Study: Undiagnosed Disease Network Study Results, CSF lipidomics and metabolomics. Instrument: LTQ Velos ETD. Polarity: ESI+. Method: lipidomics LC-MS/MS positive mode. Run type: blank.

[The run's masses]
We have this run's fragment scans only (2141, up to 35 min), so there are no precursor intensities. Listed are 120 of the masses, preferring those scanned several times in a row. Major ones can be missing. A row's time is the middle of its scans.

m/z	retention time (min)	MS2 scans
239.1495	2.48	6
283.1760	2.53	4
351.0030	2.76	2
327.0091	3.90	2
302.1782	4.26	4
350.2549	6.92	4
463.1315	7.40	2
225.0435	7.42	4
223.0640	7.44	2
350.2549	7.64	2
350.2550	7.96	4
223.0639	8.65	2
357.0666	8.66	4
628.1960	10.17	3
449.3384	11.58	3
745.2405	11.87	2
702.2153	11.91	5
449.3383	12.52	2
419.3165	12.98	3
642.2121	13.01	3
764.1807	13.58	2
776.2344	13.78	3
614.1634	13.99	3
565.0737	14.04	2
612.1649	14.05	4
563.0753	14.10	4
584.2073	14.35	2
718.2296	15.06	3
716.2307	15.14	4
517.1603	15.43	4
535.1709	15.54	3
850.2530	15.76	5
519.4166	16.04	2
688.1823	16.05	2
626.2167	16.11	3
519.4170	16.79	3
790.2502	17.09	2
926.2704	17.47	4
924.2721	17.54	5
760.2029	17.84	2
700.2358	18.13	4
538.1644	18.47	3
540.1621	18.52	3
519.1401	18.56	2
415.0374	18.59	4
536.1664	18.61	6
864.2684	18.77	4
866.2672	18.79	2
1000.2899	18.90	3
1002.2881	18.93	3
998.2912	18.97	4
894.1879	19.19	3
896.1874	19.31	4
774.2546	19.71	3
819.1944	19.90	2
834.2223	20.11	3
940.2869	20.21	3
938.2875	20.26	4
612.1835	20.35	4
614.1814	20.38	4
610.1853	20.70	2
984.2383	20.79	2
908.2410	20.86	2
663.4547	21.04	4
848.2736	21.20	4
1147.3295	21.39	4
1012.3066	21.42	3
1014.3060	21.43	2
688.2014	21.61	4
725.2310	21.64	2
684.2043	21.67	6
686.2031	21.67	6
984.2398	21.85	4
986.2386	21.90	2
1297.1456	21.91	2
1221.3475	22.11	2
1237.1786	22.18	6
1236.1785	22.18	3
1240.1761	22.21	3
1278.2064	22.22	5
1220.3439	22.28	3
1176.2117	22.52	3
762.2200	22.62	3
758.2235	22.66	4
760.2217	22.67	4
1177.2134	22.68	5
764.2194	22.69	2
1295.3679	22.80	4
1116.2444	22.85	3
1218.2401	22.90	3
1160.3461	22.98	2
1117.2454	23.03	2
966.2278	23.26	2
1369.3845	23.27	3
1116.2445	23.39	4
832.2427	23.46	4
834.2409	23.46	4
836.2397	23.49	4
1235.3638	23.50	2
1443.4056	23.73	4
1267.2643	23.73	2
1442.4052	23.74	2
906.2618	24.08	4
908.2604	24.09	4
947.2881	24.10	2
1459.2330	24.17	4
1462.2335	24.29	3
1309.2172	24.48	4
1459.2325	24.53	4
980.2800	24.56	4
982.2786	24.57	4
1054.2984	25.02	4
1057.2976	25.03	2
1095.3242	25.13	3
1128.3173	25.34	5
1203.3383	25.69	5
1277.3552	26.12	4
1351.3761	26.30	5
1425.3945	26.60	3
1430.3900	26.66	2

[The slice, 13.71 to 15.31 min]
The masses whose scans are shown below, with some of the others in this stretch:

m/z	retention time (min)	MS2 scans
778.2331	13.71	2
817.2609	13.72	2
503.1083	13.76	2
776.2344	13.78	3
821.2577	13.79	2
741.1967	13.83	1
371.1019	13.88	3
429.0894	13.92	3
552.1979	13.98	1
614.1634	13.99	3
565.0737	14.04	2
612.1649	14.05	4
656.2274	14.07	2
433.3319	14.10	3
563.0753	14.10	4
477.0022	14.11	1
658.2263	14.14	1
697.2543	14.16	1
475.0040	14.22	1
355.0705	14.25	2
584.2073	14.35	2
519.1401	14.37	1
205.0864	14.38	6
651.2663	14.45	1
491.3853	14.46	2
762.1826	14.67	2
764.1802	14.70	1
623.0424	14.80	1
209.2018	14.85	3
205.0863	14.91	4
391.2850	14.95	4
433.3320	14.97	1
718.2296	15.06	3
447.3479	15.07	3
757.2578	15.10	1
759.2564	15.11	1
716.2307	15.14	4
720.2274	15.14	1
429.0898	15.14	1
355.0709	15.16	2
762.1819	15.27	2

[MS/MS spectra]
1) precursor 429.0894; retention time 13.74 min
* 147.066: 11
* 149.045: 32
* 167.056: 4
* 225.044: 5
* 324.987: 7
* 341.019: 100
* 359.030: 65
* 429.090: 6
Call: Likely siloxane background ion.

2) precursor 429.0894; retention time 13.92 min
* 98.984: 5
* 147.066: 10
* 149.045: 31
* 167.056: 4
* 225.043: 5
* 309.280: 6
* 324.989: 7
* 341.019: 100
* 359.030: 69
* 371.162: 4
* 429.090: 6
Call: Likely siloxane background ion.

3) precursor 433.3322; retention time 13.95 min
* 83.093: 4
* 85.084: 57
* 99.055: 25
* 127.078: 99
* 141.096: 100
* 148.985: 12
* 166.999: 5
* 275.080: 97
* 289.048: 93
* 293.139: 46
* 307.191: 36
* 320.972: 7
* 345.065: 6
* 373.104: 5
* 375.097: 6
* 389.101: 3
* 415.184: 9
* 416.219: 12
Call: Tentative composition C27H45O4+. A better scan would help confirm this. Much of the strong signal is not assigned to this ion.

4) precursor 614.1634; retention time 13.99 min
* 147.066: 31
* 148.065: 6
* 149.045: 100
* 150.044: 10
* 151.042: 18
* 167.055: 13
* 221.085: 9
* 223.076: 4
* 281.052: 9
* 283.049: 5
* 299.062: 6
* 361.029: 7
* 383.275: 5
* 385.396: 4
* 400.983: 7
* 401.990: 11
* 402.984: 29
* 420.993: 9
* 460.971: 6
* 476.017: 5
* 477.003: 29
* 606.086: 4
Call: Likely siloxane background ion.

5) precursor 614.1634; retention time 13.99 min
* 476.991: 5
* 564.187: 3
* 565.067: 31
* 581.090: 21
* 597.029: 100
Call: Likely siloxane background ion. A better scan would help confirm this.

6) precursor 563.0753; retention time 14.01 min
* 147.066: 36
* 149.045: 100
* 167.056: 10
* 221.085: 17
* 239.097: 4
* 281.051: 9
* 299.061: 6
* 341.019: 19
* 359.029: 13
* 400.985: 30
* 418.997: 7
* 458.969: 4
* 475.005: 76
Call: Likely siloxane background ion.

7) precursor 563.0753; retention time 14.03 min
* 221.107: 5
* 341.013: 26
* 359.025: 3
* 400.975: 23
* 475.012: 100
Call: Likely siloxane background ion. A better scan would help confirm this.

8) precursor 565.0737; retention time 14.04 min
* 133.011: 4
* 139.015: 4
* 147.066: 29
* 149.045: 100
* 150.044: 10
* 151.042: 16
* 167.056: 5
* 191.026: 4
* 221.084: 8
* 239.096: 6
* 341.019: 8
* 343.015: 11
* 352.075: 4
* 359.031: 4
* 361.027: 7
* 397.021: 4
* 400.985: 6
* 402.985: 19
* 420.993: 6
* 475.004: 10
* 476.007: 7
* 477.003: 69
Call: Likely siloxane background ion.

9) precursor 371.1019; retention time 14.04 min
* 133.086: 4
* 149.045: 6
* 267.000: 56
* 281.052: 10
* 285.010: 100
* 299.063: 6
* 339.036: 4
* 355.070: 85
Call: Likely siloxane background ion. A better scan would help confirm this.

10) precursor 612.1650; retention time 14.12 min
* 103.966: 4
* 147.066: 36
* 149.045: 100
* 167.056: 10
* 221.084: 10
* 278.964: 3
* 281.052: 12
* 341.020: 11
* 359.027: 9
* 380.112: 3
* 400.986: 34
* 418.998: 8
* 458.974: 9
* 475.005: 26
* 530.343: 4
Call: Likely siloxane background ion.

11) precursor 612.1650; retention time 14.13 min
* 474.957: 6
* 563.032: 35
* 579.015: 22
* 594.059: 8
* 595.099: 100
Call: Likely siloxane background ion. A better scan would help confirm this.

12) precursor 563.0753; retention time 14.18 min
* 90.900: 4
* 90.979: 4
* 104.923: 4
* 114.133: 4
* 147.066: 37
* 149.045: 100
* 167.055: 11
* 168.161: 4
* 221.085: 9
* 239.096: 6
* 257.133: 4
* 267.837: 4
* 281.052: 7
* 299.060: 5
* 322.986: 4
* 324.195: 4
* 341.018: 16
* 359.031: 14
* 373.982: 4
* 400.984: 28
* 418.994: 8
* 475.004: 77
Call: Likely siloxane background ion.

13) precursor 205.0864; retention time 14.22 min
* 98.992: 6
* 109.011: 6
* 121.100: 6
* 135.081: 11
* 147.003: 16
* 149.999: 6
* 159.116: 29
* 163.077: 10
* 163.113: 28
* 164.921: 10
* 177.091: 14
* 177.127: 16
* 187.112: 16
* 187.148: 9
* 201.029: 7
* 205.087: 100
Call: Tentative composition C12H13O3+. A better scan would help confirm this.

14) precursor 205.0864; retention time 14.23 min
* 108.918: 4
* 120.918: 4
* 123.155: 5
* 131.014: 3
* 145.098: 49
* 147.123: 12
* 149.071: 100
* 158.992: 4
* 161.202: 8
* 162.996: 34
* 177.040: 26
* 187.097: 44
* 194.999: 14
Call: Composition C12H13O3+; not identified further. A better scan would help confirm this. Much of the strong signal is not assigned to this ion.

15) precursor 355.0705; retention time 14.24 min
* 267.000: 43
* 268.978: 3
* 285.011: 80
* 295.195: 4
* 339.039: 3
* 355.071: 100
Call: Likely siloxane background ion.

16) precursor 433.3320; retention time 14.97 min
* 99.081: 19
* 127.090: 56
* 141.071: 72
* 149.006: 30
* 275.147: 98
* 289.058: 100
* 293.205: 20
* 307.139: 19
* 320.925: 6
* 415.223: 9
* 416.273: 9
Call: Tentative composition C27H45O4+. A better scan would help confirm this. Much of the strong signal is not assigned to this ion.

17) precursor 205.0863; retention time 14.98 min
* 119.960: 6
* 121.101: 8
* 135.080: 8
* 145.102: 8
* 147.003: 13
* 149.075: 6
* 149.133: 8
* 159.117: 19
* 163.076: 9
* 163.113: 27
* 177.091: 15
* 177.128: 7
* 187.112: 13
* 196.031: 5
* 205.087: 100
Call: Tentative composition C12H13O3+. A better scan would help confirm this.

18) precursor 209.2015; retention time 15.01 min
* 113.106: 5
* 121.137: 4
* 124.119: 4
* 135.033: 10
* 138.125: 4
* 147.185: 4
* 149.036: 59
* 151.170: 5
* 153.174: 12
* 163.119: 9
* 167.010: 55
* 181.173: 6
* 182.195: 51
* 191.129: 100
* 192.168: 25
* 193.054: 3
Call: Likely siloxane background ion. A better scan would help confirm this.

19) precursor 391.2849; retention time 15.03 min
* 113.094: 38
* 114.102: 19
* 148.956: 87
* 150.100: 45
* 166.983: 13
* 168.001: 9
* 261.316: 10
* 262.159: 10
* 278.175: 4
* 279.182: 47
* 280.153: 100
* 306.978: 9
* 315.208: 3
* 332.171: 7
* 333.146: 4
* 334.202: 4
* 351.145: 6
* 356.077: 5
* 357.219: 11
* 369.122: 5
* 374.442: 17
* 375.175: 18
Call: Composition C24H39O4+; not identified further. A better scan would help confirm this. Much of the strong signal is not assigned to this ion.

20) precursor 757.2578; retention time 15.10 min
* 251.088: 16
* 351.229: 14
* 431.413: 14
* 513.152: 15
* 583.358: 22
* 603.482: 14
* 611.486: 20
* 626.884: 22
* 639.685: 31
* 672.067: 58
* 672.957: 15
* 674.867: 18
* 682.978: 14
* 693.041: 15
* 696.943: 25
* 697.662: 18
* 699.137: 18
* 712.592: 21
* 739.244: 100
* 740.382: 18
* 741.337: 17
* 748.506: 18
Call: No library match. No confident formula. Losses from the precursor: H2O to 739.244.

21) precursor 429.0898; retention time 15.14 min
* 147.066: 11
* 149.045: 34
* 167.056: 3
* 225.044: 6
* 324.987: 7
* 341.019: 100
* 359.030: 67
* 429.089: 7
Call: Likely siloxane background ion.

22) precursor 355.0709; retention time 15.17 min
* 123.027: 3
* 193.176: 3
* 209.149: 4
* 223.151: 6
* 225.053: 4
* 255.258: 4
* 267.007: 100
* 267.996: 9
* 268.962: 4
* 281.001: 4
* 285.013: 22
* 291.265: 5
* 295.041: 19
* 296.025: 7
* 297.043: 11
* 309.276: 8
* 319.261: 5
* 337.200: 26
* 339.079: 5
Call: Likely siloxane background ion. A better scan would help confirm this.

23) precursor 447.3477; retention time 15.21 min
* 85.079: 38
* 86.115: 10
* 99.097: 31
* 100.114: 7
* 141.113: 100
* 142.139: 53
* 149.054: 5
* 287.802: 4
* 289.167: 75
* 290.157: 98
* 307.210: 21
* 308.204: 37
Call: Tentative composition C28H47O4+. A better scan would help confirm this. Much of the strong signal is not assigned to this ion.

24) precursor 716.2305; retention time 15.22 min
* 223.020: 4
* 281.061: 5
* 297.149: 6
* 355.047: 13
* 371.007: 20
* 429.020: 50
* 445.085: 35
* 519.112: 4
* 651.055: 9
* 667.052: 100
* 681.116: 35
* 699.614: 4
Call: Likely siloxane background ion. A better scan would help confirm this.

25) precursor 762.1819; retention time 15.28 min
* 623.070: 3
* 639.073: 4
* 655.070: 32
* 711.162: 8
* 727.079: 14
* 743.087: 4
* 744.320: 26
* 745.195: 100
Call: Likely siloxane background ion. A better scan would help confirm this.

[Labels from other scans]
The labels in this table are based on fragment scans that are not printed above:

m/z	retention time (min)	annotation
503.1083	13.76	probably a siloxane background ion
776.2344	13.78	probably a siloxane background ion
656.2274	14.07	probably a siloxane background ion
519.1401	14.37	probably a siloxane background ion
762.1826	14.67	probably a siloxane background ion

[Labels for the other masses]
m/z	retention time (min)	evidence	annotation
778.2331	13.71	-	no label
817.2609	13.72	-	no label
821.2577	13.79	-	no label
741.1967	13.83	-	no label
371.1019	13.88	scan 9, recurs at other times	probably a siloxane background ion (perhaps background, or a peak's tail)
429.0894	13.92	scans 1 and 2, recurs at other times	probably a siloxane background ion (perhaps background, or a peak's tail)
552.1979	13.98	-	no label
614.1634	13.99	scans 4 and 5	probably a siloxane background ion
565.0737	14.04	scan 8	probably a siloxane background ion
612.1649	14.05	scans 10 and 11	probably a siloxane background ion
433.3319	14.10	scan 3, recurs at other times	tentatively C27H45O4+ (the spectrum may be mixed) (perhaps background, or a peak's tail)
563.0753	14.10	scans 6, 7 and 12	probably a siloxane background ion
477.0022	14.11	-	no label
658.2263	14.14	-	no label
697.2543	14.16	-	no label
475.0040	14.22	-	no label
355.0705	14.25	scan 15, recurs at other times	probably a siloxane background ion (perhaps background, or a peak's tail)
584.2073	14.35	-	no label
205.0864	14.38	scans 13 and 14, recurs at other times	tentatively C12H13O3+ (perhaps background, or a peak's tail)
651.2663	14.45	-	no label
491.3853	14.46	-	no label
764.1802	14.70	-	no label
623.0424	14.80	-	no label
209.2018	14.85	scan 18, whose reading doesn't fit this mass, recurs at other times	no label (perhaps background, or a peak's tail)
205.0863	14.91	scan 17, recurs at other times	tentatively C12H13O3+ (perhaps background, or a peak's tail)
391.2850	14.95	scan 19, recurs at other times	probably C24H39O4+ (the spectrum may be mixed) (perhaps background, or a peak's tail)
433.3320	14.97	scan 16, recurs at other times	tentatively C27H45O4+ (the spectrum may be mixed) (perhaps background, or a peak's tail)
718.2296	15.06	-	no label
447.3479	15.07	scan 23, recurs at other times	tentatively C28H47O4+ (the spectrum may be mixed) (perhaps background, or a peak's tail)
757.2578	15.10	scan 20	no label
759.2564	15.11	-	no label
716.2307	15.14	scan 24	probably a siloxane background ion
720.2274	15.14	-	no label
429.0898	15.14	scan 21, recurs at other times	probably a siloxane background ion (perhaps background, or a peak's tail)
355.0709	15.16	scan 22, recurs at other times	probably a siloxane background ion (perhaps background, or a peak's tail)
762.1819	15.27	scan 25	probably a siloxane background ion